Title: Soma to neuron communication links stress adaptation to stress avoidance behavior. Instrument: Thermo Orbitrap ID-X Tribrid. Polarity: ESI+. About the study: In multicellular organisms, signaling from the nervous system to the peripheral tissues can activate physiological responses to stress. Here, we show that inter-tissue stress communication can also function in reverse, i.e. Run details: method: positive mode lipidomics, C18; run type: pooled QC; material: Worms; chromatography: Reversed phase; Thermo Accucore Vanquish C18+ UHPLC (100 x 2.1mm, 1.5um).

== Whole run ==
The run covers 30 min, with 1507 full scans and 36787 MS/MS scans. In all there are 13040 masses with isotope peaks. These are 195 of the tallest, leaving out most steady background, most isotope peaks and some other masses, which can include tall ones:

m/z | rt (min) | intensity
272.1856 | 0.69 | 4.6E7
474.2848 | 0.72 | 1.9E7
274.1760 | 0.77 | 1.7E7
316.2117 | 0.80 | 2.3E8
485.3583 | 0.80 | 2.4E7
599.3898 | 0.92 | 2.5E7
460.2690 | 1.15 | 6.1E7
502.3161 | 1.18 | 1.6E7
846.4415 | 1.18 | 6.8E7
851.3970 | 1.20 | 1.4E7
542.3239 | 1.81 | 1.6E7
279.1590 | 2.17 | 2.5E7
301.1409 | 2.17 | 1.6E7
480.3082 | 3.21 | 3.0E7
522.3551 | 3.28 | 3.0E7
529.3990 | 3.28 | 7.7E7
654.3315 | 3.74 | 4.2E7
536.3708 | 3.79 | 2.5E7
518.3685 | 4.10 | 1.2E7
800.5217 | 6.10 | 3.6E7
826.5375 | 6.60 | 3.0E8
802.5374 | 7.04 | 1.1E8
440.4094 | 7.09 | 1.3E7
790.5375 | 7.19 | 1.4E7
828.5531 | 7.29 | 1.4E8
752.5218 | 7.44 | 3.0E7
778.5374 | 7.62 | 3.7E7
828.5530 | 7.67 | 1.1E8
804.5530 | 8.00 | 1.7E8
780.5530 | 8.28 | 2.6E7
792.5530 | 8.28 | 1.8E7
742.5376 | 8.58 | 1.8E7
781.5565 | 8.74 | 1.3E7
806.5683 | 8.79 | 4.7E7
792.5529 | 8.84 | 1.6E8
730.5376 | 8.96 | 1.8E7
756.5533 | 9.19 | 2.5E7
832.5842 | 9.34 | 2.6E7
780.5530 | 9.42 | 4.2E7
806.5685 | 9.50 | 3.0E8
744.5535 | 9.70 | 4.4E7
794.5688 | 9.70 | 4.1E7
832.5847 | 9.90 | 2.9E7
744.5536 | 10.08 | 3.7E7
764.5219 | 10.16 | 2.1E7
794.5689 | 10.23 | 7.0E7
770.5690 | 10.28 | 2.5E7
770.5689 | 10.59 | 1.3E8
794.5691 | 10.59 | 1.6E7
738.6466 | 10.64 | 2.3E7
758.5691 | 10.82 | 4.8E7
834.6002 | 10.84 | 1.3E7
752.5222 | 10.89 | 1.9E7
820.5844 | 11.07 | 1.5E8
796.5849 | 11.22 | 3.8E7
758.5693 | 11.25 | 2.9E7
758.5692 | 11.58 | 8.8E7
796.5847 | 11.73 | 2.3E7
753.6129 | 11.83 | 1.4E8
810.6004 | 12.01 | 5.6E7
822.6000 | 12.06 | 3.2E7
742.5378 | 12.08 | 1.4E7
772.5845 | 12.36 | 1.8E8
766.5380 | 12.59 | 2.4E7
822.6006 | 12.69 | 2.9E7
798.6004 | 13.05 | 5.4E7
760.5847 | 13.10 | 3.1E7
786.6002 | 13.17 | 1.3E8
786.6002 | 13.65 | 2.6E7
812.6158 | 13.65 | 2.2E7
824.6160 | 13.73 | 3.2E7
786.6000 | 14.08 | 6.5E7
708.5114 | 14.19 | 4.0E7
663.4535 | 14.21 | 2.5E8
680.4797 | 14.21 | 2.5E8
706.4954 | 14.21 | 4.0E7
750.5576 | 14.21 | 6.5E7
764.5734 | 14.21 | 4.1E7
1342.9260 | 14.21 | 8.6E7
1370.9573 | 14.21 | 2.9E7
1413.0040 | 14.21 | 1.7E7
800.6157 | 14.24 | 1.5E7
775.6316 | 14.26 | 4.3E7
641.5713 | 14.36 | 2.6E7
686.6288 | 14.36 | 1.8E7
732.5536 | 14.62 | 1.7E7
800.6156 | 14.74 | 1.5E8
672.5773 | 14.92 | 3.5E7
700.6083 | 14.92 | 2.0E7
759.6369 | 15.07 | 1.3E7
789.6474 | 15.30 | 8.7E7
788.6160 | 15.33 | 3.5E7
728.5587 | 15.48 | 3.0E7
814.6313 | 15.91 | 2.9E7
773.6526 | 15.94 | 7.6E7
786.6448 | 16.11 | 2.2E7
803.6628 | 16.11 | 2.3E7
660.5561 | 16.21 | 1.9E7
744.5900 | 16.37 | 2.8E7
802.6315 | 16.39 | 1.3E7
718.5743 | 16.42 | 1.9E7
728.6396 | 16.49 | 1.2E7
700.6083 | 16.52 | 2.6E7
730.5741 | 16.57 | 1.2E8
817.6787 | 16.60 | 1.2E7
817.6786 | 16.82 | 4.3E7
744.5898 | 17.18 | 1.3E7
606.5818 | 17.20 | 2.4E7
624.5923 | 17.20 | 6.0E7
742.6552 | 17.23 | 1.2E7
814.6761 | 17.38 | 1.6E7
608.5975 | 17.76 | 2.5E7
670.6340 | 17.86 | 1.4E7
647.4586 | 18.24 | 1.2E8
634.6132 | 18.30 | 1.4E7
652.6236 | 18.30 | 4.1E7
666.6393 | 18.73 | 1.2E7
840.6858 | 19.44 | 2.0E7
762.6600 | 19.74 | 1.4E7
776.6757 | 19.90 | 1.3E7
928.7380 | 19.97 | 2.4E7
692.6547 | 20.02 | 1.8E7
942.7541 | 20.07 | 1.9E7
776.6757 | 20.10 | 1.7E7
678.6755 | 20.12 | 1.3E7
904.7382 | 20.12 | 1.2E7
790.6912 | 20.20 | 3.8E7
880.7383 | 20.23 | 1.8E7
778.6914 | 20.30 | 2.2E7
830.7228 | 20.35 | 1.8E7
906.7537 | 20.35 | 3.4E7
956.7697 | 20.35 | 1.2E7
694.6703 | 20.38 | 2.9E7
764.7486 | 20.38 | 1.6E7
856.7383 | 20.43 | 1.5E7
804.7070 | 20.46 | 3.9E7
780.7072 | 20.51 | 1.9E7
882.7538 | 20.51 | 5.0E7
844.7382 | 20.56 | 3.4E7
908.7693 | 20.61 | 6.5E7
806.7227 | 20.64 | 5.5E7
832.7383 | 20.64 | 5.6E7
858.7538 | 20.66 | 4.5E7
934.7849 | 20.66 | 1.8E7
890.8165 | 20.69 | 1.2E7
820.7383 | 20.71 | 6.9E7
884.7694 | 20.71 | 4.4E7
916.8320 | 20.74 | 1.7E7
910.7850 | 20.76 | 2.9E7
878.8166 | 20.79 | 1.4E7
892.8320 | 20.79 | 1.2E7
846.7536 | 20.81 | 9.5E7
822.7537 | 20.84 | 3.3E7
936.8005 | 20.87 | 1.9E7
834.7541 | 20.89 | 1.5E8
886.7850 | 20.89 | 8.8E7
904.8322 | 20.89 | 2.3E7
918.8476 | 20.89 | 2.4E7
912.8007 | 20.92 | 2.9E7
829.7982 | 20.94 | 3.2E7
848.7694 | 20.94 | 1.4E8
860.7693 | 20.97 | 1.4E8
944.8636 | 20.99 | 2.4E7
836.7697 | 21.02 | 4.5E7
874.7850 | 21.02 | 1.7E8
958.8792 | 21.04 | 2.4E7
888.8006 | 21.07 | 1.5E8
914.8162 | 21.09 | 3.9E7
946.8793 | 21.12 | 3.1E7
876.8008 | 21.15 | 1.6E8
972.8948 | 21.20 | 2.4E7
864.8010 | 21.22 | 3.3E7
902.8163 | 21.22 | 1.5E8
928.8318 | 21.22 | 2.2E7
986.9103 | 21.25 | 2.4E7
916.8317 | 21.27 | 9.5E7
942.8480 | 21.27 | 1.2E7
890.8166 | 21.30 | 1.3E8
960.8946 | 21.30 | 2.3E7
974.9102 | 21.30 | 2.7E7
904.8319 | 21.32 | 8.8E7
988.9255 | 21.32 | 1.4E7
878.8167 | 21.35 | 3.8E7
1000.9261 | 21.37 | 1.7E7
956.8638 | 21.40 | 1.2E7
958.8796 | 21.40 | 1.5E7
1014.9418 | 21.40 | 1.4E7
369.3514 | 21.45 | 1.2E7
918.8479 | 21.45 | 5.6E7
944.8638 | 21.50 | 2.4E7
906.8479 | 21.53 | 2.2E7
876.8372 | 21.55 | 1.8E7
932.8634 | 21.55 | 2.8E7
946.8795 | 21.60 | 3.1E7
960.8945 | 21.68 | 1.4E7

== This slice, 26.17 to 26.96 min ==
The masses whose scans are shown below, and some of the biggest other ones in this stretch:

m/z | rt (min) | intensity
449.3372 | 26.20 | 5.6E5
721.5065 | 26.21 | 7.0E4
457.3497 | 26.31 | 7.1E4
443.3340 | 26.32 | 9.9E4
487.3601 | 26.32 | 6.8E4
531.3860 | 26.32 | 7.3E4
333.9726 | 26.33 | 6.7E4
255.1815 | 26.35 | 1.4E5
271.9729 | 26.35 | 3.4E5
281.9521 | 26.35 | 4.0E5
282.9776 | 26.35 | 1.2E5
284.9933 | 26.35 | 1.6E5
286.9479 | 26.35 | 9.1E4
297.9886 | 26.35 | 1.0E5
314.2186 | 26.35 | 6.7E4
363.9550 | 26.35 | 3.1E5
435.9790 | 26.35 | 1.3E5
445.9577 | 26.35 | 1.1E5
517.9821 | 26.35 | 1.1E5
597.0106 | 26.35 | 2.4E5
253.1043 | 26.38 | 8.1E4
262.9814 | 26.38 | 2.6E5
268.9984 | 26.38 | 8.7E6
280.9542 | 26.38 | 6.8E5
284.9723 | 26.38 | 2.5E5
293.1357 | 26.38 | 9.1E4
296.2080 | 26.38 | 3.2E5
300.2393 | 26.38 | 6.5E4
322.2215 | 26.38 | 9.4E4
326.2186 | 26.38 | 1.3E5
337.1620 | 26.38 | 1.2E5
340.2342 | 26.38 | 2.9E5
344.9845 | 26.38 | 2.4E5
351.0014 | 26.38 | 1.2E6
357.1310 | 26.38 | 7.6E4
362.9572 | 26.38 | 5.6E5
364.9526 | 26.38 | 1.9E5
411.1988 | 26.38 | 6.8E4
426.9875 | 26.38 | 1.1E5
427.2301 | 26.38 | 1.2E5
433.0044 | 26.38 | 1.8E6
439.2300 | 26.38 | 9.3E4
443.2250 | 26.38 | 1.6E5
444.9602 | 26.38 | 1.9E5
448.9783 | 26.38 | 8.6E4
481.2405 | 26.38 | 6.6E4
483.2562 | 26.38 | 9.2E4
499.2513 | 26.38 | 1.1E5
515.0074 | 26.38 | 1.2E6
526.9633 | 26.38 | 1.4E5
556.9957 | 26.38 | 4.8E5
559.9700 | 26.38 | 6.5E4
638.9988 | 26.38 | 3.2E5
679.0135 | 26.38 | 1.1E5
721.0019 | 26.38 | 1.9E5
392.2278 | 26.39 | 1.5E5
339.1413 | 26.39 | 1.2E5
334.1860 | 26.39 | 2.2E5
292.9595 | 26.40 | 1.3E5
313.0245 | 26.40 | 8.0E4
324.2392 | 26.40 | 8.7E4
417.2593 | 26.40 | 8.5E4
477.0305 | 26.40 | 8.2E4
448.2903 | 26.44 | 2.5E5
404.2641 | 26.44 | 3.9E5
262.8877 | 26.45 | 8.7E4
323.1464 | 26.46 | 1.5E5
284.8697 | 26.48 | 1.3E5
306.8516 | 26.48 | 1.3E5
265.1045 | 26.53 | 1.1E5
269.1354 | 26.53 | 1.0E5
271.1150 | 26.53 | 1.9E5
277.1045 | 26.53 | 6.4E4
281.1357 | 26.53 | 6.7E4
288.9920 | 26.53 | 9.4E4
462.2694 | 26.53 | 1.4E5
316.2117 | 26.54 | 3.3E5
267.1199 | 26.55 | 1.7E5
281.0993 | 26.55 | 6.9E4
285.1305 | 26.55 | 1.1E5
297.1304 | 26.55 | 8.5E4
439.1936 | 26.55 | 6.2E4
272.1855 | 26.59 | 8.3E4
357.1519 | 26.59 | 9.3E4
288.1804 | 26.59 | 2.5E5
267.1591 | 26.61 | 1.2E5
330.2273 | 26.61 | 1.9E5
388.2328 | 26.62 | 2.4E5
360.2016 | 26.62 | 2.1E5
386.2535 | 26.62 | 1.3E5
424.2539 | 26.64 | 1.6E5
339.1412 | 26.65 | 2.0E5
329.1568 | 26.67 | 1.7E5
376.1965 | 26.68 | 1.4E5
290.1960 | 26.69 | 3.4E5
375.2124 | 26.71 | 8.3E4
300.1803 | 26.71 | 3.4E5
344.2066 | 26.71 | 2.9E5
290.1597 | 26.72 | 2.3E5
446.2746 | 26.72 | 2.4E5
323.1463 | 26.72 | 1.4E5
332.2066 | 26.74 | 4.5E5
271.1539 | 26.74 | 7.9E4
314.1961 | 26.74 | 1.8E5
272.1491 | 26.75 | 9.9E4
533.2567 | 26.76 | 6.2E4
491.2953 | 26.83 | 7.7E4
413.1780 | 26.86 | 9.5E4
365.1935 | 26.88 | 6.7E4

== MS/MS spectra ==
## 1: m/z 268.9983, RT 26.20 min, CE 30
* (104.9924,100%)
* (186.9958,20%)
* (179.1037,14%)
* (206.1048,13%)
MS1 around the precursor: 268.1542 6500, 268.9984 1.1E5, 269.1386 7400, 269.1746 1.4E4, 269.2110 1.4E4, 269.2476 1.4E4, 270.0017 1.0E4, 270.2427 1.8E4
Likely salt cluster ion: C6H9O6Na4+. A better scan would help confirm this. Estimated probability 0.95.

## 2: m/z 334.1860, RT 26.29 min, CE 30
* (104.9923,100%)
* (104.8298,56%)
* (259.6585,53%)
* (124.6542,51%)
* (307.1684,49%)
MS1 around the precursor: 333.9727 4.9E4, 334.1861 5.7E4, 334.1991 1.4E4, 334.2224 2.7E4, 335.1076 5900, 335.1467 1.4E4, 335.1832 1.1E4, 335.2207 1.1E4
Composition C15H28NO7+; not identified further. A better scan would help confirm this. Much of the strong signal is not assigned to this ion. The spectrum may be mixed.

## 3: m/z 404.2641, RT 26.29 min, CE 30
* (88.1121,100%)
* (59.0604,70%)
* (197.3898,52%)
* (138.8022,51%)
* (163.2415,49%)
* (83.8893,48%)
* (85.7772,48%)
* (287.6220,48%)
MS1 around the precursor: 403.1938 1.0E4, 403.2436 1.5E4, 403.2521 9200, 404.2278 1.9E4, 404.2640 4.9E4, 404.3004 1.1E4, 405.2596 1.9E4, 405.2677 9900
Best ion formula, uncertain: C20H38NO7+. Another ion of the same compound would help confirm this. Much of the strong signal is not assigned to this ion.

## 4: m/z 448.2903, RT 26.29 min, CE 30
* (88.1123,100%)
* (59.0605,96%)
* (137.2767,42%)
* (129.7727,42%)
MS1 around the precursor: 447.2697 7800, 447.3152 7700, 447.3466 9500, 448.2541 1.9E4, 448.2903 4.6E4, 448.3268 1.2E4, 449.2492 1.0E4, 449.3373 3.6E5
Composition C22H42NO8+; not identified further. A better scan would help confirm this. Much of the strong signal is not assigned to this ion.

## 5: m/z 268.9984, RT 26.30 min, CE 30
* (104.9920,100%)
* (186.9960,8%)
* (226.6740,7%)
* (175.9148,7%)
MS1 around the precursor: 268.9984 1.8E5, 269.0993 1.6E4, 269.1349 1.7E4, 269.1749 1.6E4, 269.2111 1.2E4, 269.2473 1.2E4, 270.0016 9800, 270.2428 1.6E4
Likely salt cluster ion: C6H9O6Na4+. A better scan would help confirm this. Estimated probability 0.95.

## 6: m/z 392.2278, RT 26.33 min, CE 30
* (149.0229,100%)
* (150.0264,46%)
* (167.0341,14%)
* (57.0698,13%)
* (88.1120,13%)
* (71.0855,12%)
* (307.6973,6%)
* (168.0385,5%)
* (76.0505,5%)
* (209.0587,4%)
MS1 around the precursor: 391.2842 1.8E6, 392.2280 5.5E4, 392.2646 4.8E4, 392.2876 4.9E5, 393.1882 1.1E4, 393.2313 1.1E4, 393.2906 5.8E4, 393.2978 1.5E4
Best ion formula, uncertain: C18H34NO8+. This spectrum alone may not be enough to confirm it. Estimated probability 0.70. The spectrum may be mixed.
Fragment ions: m/z 57.0698 C4H9+ | m/z 71.0855 C5H11+ | m/z 149.0229 C8H5O3+ | m/z 167.0341 C8H7O4+ | m/z 209.0587 C14H9O2+

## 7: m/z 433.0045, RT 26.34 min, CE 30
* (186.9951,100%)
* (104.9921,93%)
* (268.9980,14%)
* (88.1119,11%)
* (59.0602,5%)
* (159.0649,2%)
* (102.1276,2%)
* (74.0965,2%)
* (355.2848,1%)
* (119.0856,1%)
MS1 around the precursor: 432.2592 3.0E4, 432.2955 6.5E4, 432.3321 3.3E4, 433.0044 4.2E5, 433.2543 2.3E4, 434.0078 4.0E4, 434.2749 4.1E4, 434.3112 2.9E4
Likely salt cluster ion: C10H15O10Na6+. Estimated probability 0.87.

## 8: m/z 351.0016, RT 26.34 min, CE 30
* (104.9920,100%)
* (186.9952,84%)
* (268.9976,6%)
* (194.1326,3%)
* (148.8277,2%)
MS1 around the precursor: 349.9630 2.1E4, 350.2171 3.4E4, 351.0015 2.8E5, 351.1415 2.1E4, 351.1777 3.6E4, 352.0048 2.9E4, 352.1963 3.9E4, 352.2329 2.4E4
Likely salt cluster ion: C8H12O8Na5+. Estimated probability 0.97.

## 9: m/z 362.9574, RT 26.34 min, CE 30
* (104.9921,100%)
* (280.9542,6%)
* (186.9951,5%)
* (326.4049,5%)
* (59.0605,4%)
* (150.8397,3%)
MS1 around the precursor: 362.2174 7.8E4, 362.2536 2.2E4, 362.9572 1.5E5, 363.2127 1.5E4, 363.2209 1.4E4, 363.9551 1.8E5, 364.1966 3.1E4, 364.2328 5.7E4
Likely salt cluster ion: C2H11O9Na8+. Estimated probability 0.95. The spectrum may be mixed.

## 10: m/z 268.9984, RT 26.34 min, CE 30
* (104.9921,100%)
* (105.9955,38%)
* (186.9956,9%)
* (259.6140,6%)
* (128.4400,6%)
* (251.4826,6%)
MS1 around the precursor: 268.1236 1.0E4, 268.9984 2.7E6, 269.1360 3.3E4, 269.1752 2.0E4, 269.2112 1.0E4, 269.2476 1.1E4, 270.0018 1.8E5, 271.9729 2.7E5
Likely salt cluster ion: C6H9O6Na4+. Estimated probability 0.97.

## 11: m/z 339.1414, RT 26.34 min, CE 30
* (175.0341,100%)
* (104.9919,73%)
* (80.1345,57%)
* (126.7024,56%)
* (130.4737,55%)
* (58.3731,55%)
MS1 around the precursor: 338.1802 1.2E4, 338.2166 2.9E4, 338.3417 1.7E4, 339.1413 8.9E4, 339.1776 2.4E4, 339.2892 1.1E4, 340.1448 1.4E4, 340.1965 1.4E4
Composition C15H24NaO7+; not identified further. Another ion of the same compound would help confirm this. Much of the strong signal is not assigned to this ion. The spectrum may be mixed.

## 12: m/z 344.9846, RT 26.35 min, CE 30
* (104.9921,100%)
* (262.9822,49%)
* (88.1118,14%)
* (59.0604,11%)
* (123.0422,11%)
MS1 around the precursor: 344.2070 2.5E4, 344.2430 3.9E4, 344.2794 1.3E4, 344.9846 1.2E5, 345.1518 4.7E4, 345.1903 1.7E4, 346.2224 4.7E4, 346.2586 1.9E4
Fragments with one fitting formula: 88.1118 C5H14N+, 59.0604 C2H7N2+. No confident formula. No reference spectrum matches. The spectrum may be mixed.

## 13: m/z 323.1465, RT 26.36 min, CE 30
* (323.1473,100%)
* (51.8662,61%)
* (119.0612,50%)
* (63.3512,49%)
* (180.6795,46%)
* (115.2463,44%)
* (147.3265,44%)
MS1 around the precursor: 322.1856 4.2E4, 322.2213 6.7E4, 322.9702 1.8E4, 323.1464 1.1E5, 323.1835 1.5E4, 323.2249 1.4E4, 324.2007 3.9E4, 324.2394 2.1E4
Best ion formula, uncertain: C15H24NaO6+. Another ion of the same compound would help confirm this. Much of the strong signal is not assigned to this ion.

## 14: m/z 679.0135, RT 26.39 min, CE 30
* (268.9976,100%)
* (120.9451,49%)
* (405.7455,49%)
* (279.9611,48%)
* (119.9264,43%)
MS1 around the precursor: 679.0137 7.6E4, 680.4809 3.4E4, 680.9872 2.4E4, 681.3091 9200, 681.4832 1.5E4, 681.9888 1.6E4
Likely inorganic or metal-containing ion. Estimated probability 0.65.

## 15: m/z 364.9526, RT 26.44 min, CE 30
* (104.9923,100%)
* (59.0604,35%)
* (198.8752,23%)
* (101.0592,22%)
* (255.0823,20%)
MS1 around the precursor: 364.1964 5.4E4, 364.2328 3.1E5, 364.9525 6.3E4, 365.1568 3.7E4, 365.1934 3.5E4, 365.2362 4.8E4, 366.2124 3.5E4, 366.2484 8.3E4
Fragments with one fitting formula: 101.0592 C5H9O2+, 59.0604 C2H7N2+. No confident formula. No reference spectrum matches. The spectrum may be mixed.

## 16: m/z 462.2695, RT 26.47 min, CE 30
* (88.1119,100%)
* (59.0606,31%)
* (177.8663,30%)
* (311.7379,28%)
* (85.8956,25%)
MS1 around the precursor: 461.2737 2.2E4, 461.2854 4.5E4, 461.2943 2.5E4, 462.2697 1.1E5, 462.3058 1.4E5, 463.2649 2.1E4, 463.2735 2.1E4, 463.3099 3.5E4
Fragments with one fitting formula: 88.1119 C5H14N+, 59.0606 C2H7N2+. No confident formula. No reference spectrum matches. The spectrum may be mixed.

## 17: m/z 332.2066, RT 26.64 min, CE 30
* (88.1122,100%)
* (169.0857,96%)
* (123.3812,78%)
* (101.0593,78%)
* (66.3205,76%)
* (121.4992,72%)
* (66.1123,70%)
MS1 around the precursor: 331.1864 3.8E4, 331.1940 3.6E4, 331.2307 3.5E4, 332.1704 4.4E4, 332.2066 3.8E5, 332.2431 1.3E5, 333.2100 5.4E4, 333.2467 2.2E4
Best ion formula, uncertain: C16H30NO6+. A better scan would help confirm this. Much of the strong signal is not assigned to this ion.

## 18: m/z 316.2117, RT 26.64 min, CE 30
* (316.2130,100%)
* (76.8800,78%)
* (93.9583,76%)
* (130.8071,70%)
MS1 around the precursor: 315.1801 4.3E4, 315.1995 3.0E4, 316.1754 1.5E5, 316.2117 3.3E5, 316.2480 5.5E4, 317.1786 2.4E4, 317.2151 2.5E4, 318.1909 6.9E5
Composition C16H30NO5+; not identified further. A better scan would help confirm this. Much of the strong signal is not assigned to this ion.

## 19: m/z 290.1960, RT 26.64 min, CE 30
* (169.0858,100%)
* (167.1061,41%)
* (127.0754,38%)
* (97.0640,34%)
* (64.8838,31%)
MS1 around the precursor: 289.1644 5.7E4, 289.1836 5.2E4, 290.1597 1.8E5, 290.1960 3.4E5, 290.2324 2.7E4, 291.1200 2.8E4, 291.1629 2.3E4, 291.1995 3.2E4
Best ion formula, uncertain: C14H28NO5+. A better scan would help confirm this. Much of the strong signal is not assigned to this ion.

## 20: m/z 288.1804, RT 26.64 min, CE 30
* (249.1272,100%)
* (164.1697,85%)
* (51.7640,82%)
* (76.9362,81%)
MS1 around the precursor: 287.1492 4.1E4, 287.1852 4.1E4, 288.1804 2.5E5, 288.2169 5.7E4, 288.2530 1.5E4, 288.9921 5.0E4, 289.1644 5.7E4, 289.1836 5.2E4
Best ion formula, uncertain: C14H26NO5+. A better scan would help confirm this. Much of the strong signal is not assigned to this ion.

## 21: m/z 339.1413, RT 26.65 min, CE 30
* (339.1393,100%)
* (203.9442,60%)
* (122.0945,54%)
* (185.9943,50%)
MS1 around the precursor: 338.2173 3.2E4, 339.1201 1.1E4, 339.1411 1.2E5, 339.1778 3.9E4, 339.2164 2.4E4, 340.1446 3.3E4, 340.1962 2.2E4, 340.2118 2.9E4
Best ion formula, uncertain: C15H24NaO7+. A better scan would help confirm this.

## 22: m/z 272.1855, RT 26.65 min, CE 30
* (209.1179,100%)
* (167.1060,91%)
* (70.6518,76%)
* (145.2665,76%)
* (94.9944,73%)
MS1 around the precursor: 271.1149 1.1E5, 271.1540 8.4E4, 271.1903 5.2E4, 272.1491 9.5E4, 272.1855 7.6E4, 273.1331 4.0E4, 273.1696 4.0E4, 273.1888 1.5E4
Best ion formula, uncertain: C14H26NO4+. A better scan would help confirm this. Much of the strong signal is not assigned to this ion. The spectrum may be mixed.

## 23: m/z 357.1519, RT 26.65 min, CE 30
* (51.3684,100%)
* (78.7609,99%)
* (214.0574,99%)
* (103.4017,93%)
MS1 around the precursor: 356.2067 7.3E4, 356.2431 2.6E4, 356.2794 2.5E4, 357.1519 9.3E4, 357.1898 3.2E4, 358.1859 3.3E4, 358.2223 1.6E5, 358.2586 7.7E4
Best ion formula, uncertain: C15H26NaO8+. Another ion of the same compound would help confirm this. Much of the strong signal is not assigned to this ion. The spectrum may be mixed.

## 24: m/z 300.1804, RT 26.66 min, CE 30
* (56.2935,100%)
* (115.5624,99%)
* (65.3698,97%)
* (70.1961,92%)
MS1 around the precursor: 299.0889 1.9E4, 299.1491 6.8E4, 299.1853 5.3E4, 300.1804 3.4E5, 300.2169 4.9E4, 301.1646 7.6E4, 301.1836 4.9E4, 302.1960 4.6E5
Composition C15H26NO5+; not identified further. A better scan would help confirm this. Much of the strong signal is not assigned to this ion.

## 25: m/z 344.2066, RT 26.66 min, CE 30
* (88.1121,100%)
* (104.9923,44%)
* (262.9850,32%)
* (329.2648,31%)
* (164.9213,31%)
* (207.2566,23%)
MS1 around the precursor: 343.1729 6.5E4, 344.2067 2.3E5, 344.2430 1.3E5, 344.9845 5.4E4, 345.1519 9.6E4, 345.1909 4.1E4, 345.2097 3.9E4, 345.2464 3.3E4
Best ion formula, uncertain: C17H30NO6+. A better scan would help confirm this. Much of the strong signal is not assigned to this ion. The spectrum may be mixed.

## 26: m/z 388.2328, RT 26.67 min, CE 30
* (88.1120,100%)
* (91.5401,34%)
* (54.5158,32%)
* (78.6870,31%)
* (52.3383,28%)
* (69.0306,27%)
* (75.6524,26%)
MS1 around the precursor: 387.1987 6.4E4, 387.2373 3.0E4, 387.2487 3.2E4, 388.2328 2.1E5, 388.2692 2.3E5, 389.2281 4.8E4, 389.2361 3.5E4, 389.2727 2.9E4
Best ion formula, uncertain: C19H34NO7+. Another ion of the same compound would help confirm this. Much of the strong signal is not assigned to this ion. The spectrum may be mixed.

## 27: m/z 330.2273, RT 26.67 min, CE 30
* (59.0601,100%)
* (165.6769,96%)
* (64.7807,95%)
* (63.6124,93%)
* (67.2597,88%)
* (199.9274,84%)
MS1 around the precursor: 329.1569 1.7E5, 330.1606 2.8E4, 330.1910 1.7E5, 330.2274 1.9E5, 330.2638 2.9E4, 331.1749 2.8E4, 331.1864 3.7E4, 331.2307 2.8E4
Composition C17H32NO5+; not identified further. A better scan would help confirm this. Much of the strong signal is not assigned to this ion. The spectrum may be mixed.

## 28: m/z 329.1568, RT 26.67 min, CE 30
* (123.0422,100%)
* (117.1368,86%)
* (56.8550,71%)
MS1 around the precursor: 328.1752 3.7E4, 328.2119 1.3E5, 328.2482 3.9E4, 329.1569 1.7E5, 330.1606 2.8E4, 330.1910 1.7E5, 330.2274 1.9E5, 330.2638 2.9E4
Best ion formula, uncertain: C14H26NaO7+. Another ion of the same compound would help confirm this. Much of the strong signal is not assigned to this ion.

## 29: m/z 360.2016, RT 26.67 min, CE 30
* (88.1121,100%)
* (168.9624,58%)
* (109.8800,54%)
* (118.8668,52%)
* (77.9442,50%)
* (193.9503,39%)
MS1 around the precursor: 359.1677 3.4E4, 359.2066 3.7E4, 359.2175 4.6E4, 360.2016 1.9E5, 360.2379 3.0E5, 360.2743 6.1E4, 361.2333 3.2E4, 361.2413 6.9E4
Best ion formula, uncertain: C17H30NO7+. A better scan would help confirm this. Much of the strong signal is not assigned to this ion. The spectrum may be mixed.

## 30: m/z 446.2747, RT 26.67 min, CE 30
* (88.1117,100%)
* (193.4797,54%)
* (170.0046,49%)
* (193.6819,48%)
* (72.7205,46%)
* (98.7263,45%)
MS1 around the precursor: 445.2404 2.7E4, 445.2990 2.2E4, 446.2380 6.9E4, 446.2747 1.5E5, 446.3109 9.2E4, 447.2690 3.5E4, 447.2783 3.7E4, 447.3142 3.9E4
Best ion formula, uncertain: C22H40NO8+. Another ion of the same compound would help confirm this. Much of the strong signal is not assigned to this ion. The spectrum may be mixed.

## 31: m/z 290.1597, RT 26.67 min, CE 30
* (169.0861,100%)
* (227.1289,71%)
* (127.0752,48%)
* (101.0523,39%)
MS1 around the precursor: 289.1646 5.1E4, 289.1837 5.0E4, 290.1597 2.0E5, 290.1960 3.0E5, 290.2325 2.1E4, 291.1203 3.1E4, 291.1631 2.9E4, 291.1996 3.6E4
Best ion formula, uncertain: C13H24NO6+. Estimated probability 0.74. The spectrum may be mixed.
Structure candidates for C13H23NO6 [M+H]+, most likely first: 18% diethyl 2-[(2S)-4-methyl-1-nitropentan-2-yl]propanedioate, CCOC(=O)C(C(=O)OCC)C(CC(C)C)C[N+](=O)[O-] | 82% not listed
Fragment ions: m/z 127.0752 C7H11O2+ | m/z 169.0861 C9H13O3+

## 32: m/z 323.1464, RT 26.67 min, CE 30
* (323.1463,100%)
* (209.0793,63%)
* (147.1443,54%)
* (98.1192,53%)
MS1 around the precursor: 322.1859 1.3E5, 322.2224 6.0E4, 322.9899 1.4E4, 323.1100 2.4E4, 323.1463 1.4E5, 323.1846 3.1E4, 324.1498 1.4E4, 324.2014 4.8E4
Composition C15H24NaO6+; not identified further. Another ion of the same compound would help confirm this.

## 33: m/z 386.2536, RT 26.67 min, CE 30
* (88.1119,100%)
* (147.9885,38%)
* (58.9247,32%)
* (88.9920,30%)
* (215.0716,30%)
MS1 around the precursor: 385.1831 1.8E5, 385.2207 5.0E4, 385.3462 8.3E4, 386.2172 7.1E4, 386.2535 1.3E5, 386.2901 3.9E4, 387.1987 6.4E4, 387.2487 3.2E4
Best ion formula, uncertain: C20H36NO6+. A better scan would help confirm this. The spectrum may be mixed.

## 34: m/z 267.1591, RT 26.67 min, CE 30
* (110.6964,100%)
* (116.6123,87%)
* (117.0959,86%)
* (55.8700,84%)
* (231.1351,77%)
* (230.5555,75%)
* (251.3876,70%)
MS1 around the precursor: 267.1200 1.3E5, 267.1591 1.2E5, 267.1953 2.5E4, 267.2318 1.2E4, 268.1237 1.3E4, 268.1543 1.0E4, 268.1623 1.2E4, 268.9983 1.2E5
Best ion formula, uncertain: C15H23O4+. A better scan would help confirm this. Much of the strong signal is not assigned to this ion. The spectrum may be mixed.

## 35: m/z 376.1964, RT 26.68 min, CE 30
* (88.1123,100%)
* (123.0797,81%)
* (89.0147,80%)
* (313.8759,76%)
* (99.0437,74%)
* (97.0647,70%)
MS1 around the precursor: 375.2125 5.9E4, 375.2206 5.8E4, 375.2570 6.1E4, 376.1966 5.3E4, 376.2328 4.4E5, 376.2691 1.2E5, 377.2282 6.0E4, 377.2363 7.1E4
Best ion formula, uncertain: C17H30NO8+. A better scan would help confirm this. Estimated probability 0.84. The spectrum may be mixed.
Fragment ions: m/z 97.0647 C6H9O+ | m/z 99.0437 C5H7O2+ | m/z 123.0797 C8H11O+

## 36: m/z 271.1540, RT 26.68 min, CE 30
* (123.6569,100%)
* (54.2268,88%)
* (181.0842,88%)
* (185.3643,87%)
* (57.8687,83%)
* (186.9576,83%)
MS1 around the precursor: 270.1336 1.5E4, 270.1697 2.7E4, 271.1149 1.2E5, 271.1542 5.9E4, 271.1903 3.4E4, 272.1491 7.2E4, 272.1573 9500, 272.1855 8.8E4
Best ion formula, uncertain: C14H23O5+. Another ion of the same compound would help confirm this. Much of the strong signal is not assigned to this ion. The spectrum may be mixed.

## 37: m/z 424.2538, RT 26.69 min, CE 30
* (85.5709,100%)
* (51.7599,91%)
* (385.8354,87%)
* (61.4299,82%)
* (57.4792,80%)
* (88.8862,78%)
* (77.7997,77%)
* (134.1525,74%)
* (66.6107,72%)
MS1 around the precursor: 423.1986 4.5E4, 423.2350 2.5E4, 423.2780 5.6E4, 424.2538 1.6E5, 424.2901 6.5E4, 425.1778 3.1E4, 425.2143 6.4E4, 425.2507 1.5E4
Best ion formula, uncertain: C19H38NO9+. Another ion of the same compound would help confirm this. Much of the strong signal is not assigned to this ion.

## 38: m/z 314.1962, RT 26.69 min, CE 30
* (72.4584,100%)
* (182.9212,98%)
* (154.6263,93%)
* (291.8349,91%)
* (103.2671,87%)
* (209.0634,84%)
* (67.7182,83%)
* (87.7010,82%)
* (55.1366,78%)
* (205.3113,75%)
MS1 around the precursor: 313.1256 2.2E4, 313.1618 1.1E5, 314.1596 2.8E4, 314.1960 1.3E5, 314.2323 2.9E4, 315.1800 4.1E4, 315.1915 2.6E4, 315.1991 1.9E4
Best ion formula, uncertain: C16H28NO5+. Another ion of the same compound would help confirm this. Much of the strong signal is not assigned to this ion.

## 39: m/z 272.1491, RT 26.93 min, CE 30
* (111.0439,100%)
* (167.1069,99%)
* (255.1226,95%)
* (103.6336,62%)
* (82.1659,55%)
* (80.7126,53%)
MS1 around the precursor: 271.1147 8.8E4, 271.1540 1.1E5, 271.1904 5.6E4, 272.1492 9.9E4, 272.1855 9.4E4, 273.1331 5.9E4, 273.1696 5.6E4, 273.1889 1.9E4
Best ion formula, uncertain: C13H22NO5+. Estimated probability 0.55.
Fragment ions: m/z 111.0439 C6H7O2+ | m/z 167.1069 C10H15O2+ | m/z 255.1226 C13H19O5+ loss of NH3

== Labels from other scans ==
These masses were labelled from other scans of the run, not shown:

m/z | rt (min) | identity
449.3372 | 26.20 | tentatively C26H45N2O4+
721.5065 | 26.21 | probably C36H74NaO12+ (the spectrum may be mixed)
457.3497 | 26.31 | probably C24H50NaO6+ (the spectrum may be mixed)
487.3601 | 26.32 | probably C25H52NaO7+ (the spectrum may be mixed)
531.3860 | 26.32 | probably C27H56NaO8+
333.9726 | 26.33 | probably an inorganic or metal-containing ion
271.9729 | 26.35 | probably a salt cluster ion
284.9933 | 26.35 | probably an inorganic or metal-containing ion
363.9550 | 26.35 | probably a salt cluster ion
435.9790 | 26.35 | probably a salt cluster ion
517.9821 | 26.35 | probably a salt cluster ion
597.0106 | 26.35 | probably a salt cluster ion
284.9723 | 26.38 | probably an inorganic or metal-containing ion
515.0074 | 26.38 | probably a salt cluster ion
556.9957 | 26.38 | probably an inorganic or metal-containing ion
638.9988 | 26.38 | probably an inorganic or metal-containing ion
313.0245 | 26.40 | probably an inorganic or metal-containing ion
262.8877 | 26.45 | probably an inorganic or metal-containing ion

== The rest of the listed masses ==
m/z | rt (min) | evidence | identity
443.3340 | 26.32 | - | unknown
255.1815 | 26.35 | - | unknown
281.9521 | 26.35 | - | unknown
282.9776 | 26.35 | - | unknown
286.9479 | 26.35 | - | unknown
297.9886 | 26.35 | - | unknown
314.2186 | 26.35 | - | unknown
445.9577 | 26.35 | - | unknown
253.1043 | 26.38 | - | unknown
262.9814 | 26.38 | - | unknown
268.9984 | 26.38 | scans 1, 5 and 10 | probably a salt cluster ion
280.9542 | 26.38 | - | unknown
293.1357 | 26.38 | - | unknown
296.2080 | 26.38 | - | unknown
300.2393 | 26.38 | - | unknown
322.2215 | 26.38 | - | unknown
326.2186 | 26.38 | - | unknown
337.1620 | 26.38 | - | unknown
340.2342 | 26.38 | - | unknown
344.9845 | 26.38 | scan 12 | unknown
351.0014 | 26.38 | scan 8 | probably a salt cluster ion
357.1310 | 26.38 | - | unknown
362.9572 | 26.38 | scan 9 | probably a salt cluster ion
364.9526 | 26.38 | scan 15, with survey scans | probably an isotope peak of 362.9572
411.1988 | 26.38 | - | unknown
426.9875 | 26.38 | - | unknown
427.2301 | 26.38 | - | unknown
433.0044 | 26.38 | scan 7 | probably a salt cluster ion
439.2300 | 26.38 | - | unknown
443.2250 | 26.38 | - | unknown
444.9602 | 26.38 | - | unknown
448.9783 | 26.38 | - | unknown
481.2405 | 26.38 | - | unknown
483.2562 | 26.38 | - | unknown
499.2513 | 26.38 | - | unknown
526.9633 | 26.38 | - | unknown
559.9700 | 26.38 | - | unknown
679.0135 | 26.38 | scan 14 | probably an inorganic or metal-containing ion
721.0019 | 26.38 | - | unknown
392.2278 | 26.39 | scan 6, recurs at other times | tentatively C18H34NO8+ (the spectrum may be mixed) (perhaps background, or a peak's tail)
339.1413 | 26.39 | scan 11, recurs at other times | probably C15H24NaO7+ (the spectrum may be mixed) (perhaps background, or a peak's tail)
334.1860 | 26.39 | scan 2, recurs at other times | probably C15H28NO7+ (the spectrum may be mixed) (perhaps background, or a peak's tail)
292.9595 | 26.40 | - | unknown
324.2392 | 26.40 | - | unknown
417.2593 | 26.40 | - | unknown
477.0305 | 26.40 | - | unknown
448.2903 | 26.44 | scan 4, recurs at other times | probably C22H42NO8+ (the spectrum may be mixed) (perhaps background, or a peak's tail)
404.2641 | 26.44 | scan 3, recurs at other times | tentatively C20H38NO7+ (the spectrum may be mixed) (perhaps background, or a peak's tail)
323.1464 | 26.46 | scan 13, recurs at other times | tentatively C15H24NaO6+ (the spectrum may be mixed) (perhaps background, or a peak's tail)
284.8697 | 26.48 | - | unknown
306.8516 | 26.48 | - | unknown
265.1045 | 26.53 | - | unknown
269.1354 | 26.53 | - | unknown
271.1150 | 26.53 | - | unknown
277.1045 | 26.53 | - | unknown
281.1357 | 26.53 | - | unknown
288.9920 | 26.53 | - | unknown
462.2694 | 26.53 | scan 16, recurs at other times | unknown (perhaps background, or a peak's tail)
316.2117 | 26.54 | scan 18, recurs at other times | probably C16H30NO5+ (the spectrum may be mixed) (perhaps background, or a peak's tail)
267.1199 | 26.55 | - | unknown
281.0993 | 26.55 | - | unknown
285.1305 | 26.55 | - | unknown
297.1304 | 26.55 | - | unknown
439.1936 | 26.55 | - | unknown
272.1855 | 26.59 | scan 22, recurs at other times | tentatively C14H26NO4+ (the spectrum may be mixed) (perhaps background, or a peak's tail)
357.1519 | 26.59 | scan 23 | tentatively C15H26NaO8+ (the spectrum may be mixed)
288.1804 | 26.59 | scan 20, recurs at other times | tentatively C14H26NO5+ (the spectrum may be mixed) (perhaps background, or a peak's tail)
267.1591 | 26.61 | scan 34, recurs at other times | tentatively C15H23O4+ (the spectrum may be mixed) (perhaps background, or a peak's tail)
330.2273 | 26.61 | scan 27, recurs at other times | probably C17H32NO5+ (the spectrum may be mixed) (perhaps background, or a peak's tail)
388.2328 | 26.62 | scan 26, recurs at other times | tentatively C19H34NO7+ (the spectrum may be mixed) (perhaps background, or a peak's tail)
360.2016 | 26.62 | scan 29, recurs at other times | tentatively C17H30NO7+ (the spectrum may be mixed) (perhaps background, or a peak's tail)
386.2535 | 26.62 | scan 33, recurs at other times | tentatively C20H36NO6+ (the spectrum may be mixed) (perhaps background, or a peak's tail)
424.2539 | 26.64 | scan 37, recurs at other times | tentatively C19H38NO9+ (the spectrum may be mixed) (perhaps background, or a peak's tail)
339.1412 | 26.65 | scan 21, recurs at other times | tentatively C15H24NaO7+ (perhaps background, or a peak's tail)
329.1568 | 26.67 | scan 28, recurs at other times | tentatively C14H26NaO7+ (the spectrum may be mixed) (perhaps background, or a peak's tail)
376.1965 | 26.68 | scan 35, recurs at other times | tentatively C17H30NO8+ (the spectrum may be mixed) (perhaps background, or a peak's tail)
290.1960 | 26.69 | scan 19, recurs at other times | tentatively C14H28NO5+ (the spectrum may be mixed) (perhaps background, or a peak's tail)
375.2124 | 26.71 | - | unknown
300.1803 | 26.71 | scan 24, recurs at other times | probably C15H26NO5+ (the spectrum may be mixed) (perhaps background, or a peak's tail)
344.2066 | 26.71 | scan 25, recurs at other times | tentatively C17H30NO6+ (the spectrum may be mixed) (perhaps background, or a peak's tail)
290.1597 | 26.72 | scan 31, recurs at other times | tentatively C13H24NO6+ (the spectrum may be mixed) (perhaps background, or a peak's tail)
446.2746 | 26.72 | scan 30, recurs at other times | tentatively C22H40NO8+ (the spectrum may be mixed) (perhaps background, or a peak's tail)
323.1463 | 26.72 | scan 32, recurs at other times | probably C15H24NaO6+ (perhaps background, or a peak's tail)
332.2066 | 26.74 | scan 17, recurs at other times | tentatively C16H30NO6+ (the spectrum may be mixed) (perhaps background, or a peak's tail)
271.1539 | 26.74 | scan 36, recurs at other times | tentatively C14H23O5+ (the spectrum may be mixed) (perhaps background, or a peak's tail)
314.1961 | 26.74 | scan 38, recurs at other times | tentatively C16H28NO5+ (the spectrum may be mixed) (perhaps background, or a peak's tail)
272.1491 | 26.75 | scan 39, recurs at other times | tentatively C13H22NO5+ (perhaps background, or a peak's tail)
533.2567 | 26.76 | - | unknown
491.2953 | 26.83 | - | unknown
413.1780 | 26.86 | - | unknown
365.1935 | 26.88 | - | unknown